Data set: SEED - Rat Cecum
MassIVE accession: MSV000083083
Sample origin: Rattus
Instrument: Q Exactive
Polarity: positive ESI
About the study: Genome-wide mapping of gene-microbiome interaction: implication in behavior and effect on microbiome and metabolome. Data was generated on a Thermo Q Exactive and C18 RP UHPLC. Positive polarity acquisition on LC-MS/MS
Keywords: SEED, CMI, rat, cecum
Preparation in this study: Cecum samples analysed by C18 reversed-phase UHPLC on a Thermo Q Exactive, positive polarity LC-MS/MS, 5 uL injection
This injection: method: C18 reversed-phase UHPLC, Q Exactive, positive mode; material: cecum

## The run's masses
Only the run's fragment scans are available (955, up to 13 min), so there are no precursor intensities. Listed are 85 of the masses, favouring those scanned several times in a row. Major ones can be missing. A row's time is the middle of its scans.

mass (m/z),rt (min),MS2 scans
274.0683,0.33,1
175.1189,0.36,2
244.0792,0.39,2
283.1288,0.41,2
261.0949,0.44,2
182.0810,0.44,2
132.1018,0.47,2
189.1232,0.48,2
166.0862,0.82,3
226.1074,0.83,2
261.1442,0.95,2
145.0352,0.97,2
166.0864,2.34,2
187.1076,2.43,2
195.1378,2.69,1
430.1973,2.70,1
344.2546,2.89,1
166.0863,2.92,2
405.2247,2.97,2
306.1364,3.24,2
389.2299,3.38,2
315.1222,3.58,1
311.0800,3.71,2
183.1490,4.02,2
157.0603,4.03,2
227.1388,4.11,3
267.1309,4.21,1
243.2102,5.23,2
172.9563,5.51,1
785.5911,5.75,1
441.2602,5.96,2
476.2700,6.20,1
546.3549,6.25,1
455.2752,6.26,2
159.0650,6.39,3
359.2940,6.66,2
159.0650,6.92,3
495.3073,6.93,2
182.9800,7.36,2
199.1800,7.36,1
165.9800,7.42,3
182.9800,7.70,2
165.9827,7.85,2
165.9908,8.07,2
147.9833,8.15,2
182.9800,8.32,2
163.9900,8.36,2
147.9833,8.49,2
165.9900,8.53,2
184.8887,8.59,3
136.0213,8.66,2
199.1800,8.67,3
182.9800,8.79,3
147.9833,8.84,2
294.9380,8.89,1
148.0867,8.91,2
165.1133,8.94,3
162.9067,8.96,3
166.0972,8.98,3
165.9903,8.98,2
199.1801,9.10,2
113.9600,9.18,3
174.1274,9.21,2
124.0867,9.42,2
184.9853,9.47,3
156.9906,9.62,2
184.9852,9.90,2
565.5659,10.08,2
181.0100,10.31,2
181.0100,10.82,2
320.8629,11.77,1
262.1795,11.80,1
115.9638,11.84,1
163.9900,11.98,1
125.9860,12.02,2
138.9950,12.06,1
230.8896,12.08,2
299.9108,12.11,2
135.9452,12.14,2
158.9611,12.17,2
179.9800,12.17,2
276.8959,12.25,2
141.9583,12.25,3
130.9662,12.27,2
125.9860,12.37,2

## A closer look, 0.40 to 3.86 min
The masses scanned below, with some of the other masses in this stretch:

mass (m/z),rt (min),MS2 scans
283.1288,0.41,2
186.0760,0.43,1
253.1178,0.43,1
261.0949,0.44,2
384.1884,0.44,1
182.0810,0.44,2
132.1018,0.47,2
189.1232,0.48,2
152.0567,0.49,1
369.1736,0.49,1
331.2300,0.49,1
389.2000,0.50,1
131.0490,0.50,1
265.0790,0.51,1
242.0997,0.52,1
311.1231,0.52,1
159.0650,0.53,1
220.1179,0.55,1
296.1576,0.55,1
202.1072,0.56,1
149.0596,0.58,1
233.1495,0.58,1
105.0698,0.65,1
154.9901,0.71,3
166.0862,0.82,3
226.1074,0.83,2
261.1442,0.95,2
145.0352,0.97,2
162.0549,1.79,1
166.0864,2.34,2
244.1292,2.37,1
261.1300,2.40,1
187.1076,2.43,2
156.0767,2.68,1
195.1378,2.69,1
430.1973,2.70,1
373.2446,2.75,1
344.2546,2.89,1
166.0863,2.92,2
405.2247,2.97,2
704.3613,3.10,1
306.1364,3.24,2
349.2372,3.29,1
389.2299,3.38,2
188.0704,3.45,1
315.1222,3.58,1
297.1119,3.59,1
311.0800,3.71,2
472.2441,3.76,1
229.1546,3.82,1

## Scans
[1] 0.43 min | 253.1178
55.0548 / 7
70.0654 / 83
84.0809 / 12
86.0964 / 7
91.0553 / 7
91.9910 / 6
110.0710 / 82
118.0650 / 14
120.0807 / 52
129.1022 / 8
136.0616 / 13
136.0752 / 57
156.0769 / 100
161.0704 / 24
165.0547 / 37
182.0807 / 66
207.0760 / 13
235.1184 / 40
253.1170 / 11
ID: Composition C12H17N2O4+; not identified further. Class: Carboxylic acids and derivatives.
Fragment ions:
  m/z 253.1170 C12H17N2O4+ precursor
  m/z 207.0760 C10H11N2O3+ loss of C2H6O
  m/z 182.0807 C9H12NO3+ loss of C3H5NO
  m/z 165.0547 C9H9O3+ loss of C3H8N2O
  m/z 161.0704 C9H9N2O+ loss of C3H8O3
  m/z 136.0752 C8H10NO+ loss of C4H7NO3
  m/z 129.1022 C6H13N2O+ loss of C6H4O3
  m/z 120.0807 C8H10N+ loss of C4H7NO4
  m/z 118.0650 C8H8N+ loss of C4H9NO4
  m/z 86.0964 C5H12N+ loss of C7H5NO4
  m/z 84.0809 C5H10N+ loss of C7H7NO4
  m/z 70.0654 C4H8N+ loss of C8H9NO4
  m/z 55.0548 C4H7+ loss of C8H10N2O4

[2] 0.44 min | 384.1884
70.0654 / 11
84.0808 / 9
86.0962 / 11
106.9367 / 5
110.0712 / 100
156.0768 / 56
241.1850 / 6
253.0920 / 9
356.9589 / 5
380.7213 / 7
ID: [M+H]+ of C16H25N5O6; a weak lead is CC(C)CC(NC(=O)C(N)CC(=O)O)C(=O)NC(Cc1cnc[nH]1)C(=O)O or something close to it. Class: Polypeptides.
Fragment ions:
  m/z 253.0920 C10H13N4O4+ loss of C6H13NO2
  m/z 156.0768 C6H10N3O2+
  m/z 110.0712 C5H8N3+
  m/z 86.0962 C5H12N+
  m/z 84.0808 C5H10N+
  m/z 70.0654 C4H8N+

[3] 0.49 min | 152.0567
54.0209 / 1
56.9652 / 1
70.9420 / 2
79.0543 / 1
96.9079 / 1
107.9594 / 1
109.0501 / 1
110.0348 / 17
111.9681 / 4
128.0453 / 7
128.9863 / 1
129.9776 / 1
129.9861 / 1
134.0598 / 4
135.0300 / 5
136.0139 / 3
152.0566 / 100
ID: Composition C5H6N5O+; not identified further. Class: Imidazopyrimidines. A better scan would help confirm this.
Fragment ions:
  m/z 152.0566 C5H6N5O+ precursor
  m/z 135.0300 C5H3N4O+ loss of NH3
  m/z 110.0348 C4H4N3O+ loss of CH2N2
  m/z 109.0501 C4H5N4+ loss of HNCO

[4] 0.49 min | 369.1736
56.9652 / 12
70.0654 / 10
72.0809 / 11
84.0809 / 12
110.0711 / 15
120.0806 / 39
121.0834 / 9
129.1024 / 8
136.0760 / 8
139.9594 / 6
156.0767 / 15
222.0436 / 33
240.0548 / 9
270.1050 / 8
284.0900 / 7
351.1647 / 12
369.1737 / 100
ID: C14H26N4NaO6+; most likely C14H26N4O6 as [M+Na]+. No structure assigned. This ion alone may not settle the call.
Fragment ions:
  m/z 369.1737 C14H26N4NaO6+ precursor
  m/z 351.1647 C14H24N4NaO5+ loss of H2O
  m/z 270.1050 C9H17N3NaO5+ loss of C5H9NO
  m/z 156.0767 C6H10N3O2+
  m/z 136.0760 C8H10NO+
  m/z 129.1024 C6H13N2O+
  m/z 120.0806 C8H10N+
  m/z 110.0711 C5H8N3+
  m/z 84.0809 C5H10N+
  m/z 72.0809 C4H10N+
  m/z 70.0654 C4H8N+

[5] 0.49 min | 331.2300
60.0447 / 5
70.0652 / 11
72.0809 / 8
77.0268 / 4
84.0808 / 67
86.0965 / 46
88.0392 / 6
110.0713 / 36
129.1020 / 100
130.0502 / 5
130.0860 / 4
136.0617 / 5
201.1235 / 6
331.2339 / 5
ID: Fragments with one fitting formula: 129.1020 C6H13N2O+, 110.0713 C5H8N3+, 88.0392 C3H6NO2+, 86.0965 C5H12N+, 84.0808 C5H10N+, 72.0809 C4H10N+, 70.0652 C4H8N+, 60.0447 C2H6NO+. Commonly read as 110.0713 (histidine immonium), 86.0965 (leucine or isoleucine immonium), 84.0808 (lysine or pipecolate immonium), though other structures fit.

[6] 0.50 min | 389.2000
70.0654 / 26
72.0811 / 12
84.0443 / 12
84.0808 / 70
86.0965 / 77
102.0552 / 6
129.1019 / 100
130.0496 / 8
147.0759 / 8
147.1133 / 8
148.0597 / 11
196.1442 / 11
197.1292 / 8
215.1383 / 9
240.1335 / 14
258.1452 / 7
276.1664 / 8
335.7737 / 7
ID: Fragments with one fitting formula: 147.0759 C5H11N2O3+, 130.0496 C5H8NO3+, 129.1019 C6H13N2O+, 102.0552 C4H8NO2+, 86.0965 C5H12N+, 84.0808 C5H10N+, 84.0443 C4H6NO+, 72.0811 C4H10N+, 70.0654 C4H8N+. Commonly read as 86.0965 (leucine or isoleucine immonium), 84.0808 (lysine or pipecolate immonium), 70.0654 (proline immonium), though other structures fit. Candidate ion formulas, none certain: C14H30N4NaO7+ 0.10.

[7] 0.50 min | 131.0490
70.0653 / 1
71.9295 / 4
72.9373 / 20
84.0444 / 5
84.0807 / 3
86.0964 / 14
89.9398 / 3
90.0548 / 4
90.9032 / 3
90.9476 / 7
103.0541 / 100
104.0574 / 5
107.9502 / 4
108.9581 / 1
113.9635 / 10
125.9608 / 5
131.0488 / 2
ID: Mass differences fit CO to 103.0541. Fragments with one fitting formula: 103.0541 C8H7+.

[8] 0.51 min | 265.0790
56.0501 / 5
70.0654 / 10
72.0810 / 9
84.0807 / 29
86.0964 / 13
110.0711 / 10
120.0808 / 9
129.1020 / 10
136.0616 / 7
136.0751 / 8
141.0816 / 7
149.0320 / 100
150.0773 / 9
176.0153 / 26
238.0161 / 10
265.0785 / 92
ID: [M+Na]+ of C10H14N2O5; best candidate, uncertain: Thymidine, Cc1cn(C2CC(O)C(CO)O2)c(=O)[nH]c1=O. Class: Pyrimidine nucleosides.
Fragment ions:
  m/z 265.0785 C10H14N2NaO5+ precursor
  m/z 149.0320 C5H6N2NaO2+ loss of C5H8O3
  m/z 136.0751 C8H10NO+ loss of C2H4NNaO4
  m/z 129.1020 C6H13N2O+ loss of C4HNaO4
  m/z 120.0808 C8H10N+ loss of C2H4NNaO5
  m/z 86.0964 C5H12N+ loss of C5H2NNaO5
  m/z 84.0807 C5H10N+ loss of C5H4NNaO5
  m/z 72.0810 C4H10N+ loss of C6H4NNaO5
  m/z 70.0654 C4H8N+ loss of C6H6NNaO5
  m/z 56.0501 C3H6N+
Possible structures for C10H14N2O5 [M+Na]+ (probability):
  Thymidine, Cc1cn(C2CC(O)C(CO)O2)c(=O)[nH]c1=O (62%)
  Cc1cn(C2OCC(O)C2CO)c(=O)nc1O (3%)
  not listed (35%)

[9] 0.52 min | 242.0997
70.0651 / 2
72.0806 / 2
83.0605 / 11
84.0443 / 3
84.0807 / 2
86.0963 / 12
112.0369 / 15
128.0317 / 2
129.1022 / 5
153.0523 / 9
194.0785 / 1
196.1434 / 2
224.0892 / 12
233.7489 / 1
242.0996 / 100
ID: [M+Na]+ of C9H17NO5, probably pantothenic acid, CC(C)(CO)C(O)C(=O)NCCC(=O)O. Class: Organooxygen compounds.
Fragment ions:
  m/z 242.0996 C9H17NNaO5+ precursor
  m/z 224.0892 C9H15NNaO4+ loss of H2O
  m/z 194.0785 C8H13NNaO3+ loss of CH4O2
  m/z 153.0523 C6H10NaO3+ loss of C3H7NO2
  m/z 128.0317 C3H7NNaO3+ loss of C6H10O2
  m/z 112.0369 C3H7NNaO2+ loss of C6H10O3
  m/z 86.0963 C5H12N+ loss of C4H5NaO5
  m/z 84.0807 C5H10N+ loss of C4H7NaO5
  m/z 84.0443 C4H6NO+ loss of C5H11NaO4
  m/z 72.0806 C4H10N+ loss of C5H7NaO5
  m/z 70.0651 C4H8N+ loss of C5H9NaO5
Possible structures for C9H17NO5 [M+Na]+ (probability):
  pantothenic acid, CC(C)(CO)C(O)C(=O)NCCC(=O)O (87%)
  not listed (13%)

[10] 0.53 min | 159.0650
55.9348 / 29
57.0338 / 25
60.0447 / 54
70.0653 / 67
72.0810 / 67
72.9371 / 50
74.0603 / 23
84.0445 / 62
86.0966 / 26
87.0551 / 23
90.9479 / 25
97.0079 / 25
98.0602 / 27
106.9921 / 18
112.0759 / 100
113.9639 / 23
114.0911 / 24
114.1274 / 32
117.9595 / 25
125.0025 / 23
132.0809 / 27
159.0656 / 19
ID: Fragments with one fitting formula: 98.0602 C5H8NO+, 87.0551 C3H7N2O+, 84.0445 C4H6NO+, 57.0338 C3H5O+. Commonly read as 84.0445 (glutamate or glutamine fragment), though other structures fit.

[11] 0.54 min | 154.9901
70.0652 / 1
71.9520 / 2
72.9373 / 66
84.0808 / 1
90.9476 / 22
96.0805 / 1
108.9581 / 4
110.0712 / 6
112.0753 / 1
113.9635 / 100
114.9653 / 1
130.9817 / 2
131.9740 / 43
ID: Reads as inorganic or metal-containing ion.

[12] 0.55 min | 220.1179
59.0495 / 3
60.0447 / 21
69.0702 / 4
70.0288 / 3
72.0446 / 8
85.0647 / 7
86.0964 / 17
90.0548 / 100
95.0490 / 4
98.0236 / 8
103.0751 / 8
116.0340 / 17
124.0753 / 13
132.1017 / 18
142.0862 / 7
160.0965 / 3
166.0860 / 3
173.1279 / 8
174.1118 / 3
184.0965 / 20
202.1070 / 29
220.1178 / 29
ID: Comes out with scan 9, and the two masses fit one molecule, C9H17NO5, as [M+Na]+ there and [M+H]+ here. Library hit: pantothenic acid; C9H17NO5; [M+H]+; CC(C)(CO)C(O)C(=O)NCCC(=O)O. Regioisomers cannot be ruled out by MS2. Compound class: Organooxygen compounds.
Fragment ions:
  m/z 220.1178 C9H18NO5+ precursor
  m/z 202.1070 C9H16NO4+ loss of H2O
  m/z 184.0965 C9H14NO3+ loss of 2 H2O
  m/z 174.1118 C8H16NO3+ loss of CH2O2
  m/z 166.0860 C9H12NO2+ loss of 3 H2O
  m/z 160.0965 C7H14NO3+ from *CNC(=O)C(O)C(C)(C)CO
  m/z 142.0862 C7H12NO2+ loss of C2H6O3
  m/z 124.0753 C7H10NO+
  m/z 116.0340 C4H6NO3+ from *C(=O)NCCC(=O)O
  m/z 103.0751 C5H11O2+ from *C(O)C(C)(C)CO
  m/z 98.0236 C4H4NO2+
  m/z 95.0490 C6H7O+
  m/z 90.0548 C3H8NO2+ loss of C6H10O3
  m/z 86.0964 C5H12N+ loss of C4H6O5
  m/z 85.0647 C5H9O+ loss of C4H9NO4
  m/z 72.0446 C3H6NO+ loss of C6H12O4
  m/z 70.0288 C3H4NO+ loss of C6H14O4
  m/z 69.0702 C5H9+ loss of C4H9NO5
  m/z 59.0495 C3H7O+ loss of C6H11NO4

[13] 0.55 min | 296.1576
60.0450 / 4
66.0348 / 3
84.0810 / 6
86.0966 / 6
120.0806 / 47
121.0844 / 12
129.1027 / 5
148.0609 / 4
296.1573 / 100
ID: C12H23N3NaO4+; most likely C12H23N3O4 as [M+Na]+. No structure assigned.
Fragment ions:
  m/z 296.1573 C12H23N3NaO4+ precursor
  m/z 148.0609 C5H10NO4+ loss of C7H13N2Na
  m/z 129.1027 C6H13N2O+ loss of C6H10NNaO3
  m/z 120.0806 C8H10N+
  m/z 86.0966 C5H12N+
  m/z 84.0810 C5H10N+
  m/z 60.0450 C2H6NO+

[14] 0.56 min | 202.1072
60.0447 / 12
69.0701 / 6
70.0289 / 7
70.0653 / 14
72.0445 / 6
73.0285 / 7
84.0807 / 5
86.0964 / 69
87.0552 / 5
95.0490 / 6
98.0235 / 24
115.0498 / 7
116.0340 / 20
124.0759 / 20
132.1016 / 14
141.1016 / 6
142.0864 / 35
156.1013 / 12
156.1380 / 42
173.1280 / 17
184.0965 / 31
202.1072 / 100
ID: [M+H-H2O]+ of C9H17NO5, probably pantothenic acid, CC(C)(CO)C(O)C(=O)NCCC(=O)O.
Fragment ions:
  m/z 202.1072 C9H16NO4+ precursor
  m/z 184.0965 C9H14NO3+ loss of H2O
  m/z 156.1013 C8H14NO2+ loss of CH2O2
  m/z 142.0864 C7H12NO2+ loss of C2H4O2
  m/z 132.1016 C6H14NO2+ loss of C3H2O2
  m/z 124.0759 C7H10NO+ loss of C2H6O3
  m/z 116.0340 C4H6NO3+ from *C(=O)NCCC(=O)O
  m/z 98.0235 C4H4NO2+ loss of C5H12O2
  m/z 95.0490 C6H7O+ loss of C3H9NO3
  m/z 86.0964 C5H12N+ loss of C4H4O4
  m/z 84.0807 C5H10N+ loss of C4H6O4
  m/z 73.0285 C3H5O2+ loss of C6H11NO2
  m/z 72.0445 C3H6NO+ loss of C6H10O3
  m/z 70.0653 C4H8N+ loss of C5H8O4
  m/z 70.0289 C3H4NO+ loss of C6H12O3
  m/z 69.0701 C5H9+ loss of C4H7NO4
  m/z 60.0447 C2H6NO+ loss of C7H10O3
Possible structures for C9H17NO5 [M+H-H2O]+ (probability):
  pantothenic acid, CC(C)(CO)C(O)C(=O)NCCC(=O)O (85%)
  not listed (15%)

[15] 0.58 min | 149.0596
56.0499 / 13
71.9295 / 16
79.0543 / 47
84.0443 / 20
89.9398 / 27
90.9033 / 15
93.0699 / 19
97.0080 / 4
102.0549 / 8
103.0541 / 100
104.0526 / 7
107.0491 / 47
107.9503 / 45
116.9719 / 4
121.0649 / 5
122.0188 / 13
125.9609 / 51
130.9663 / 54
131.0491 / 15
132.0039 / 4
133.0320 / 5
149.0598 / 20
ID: C9H9O2+; most likely C9H8O2 as [M+H]+. No structure assigned.

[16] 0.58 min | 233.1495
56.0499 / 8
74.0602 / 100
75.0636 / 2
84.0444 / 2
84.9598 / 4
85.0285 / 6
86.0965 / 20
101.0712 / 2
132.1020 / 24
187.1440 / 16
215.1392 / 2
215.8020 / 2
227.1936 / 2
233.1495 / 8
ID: C10H21N2O4+; most likely C10H20N2O4 as [M+H]+. No structure assigned. Class: Carboxylic acids and derivatives.
Fragment ions:
  m/z 233.1495 C10H21N2O4+ precursor
  m/z 187.1440 C9H19N2O2+ loss of CH2O2
  m/z 132.1020 C6H14NO2+ loss of C4H7NO2
  m/z 86.0965 C5H12N+ loss of C5H9NO4
  m/z 85.0285 C4H5O2+ loss of C6H16N2O2
  m/z 74.0602 C3H8NO+ loss of C7H13NO3
  m/z 56.0499 C3H6N+ loss of C7H15NO4

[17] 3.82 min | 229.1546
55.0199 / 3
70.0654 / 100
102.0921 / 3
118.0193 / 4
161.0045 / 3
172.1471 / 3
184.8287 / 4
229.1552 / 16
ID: Ion formula probably C11H21N2O3+.
Fragment ions:
  m/z 229.1552 C11H21N2O3+ precursor
  m/z 70.0654 C4H8N+ loss of C7H13NO3
Possible structures for C11H20N2O3 [M+H]+ (probability):
  Pro-ile, CCC(C)C(NC(=O)C1CCCN1)C(=O)O (15%)
  not listed (85%)

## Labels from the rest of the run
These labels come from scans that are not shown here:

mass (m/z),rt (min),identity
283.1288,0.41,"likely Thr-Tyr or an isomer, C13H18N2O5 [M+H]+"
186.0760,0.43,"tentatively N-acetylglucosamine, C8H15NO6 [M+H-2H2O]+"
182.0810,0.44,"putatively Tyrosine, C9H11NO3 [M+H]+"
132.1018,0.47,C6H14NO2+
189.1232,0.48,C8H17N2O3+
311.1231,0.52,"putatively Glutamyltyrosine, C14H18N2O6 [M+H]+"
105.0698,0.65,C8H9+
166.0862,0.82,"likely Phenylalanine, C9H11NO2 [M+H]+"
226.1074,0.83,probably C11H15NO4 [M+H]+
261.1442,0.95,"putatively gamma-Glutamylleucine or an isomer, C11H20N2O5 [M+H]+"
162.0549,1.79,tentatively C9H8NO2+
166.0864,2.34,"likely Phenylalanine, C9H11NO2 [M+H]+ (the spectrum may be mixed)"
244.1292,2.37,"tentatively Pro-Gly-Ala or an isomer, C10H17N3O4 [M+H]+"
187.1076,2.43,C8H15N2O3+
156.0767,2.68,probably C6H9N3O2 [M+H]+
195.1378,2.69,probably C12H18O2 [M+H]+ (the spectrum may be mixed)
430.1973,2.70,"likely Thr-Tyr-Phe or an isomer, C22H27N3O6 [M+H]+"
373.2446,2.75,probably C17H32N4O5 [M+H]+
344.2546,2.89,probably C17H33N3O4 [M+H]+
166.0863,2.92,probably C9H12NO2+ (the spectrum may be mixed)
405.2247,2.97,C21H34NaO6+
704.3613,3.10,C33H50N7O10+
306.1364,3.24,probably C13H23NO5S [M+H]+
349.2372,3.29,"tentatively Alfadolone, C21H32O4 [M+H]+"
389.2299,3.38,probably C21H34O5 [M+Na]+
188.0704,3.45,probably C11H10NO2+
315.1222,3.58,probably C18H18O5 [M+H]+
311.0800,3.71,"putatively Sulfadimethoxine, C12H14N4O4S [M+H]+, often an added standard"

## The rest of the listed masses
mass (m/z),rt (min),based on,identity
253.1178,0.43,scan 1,C12H17N2O4+
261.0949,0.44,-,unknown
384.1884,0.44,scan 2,"tentatively CC(C)CC(NC(=O)C(N)CC(=O)O)C(=O)NC(Cc1cnc[nH]1)C(=O)O or an isomer, C16H25N5O6 [M+H]+"
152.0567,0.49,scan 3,probably C5H6N5O+
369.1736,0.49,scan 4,probably C14H26N4O6 [M+Na]+
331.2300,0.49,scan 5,unknown
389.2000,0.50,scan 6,unknown
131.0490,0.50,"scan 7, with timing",probably [M+H-H2O]+ of the molecule that gives 149.0596 (C9H8O2)
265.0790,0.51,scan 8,"tentatively Thymidine, C10H14N2O5 [M+Na]+"
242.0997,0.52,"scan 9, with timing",probably [M+Na]+ of the molecule that gives 220.1179 (putatively pantothenic acid)
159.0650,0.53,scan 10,unknown
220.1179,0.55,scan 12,"putatively pantothenic acid, C9H17NO5 [M+H]+"
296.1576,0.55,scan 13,probably C12H23N3O4 [M+Na]+
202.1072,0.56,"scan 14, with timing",probably [M+H-H2O]+ of the molecule that gives 220.1179 (putatively pantothenic acid)
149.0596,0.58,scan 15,probably C9H8O2 [M+H]+
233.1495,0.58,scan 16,probably C10H20N2O4 [M+H]+
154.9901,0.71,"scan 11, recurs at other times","probably an inorganic or metal-containing ion (perhaps background, or a peak's tail)"
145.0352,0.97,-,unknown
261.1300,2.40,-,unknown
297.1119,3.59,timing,probably [M+H-H2O]+ of the molecule that gives 315.1222 (C18H18O5)
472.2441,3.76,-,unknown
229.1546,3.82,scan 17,tentatively C11H21N2O3+

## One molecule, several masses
- At 0.55 min, 3 masses probably come from one molecule, putatively pantothenic acid (C9H17NO5): 220.1179 [M+H]+, 242.0997 [M+Na]+ and 202.1072 [M+H-H2O]+.
- At 0.58 min, 2 masses probably come from one molecule, C9H8O2: 149.0596 [M+H]+ and 131.0490 [M+H-H2O]+.
- At 3.58 min, 2 masses probably come from one molecule, C18H18O5: 315.1222 [M+H]+ and 297.1119 [M+H-H2O]+.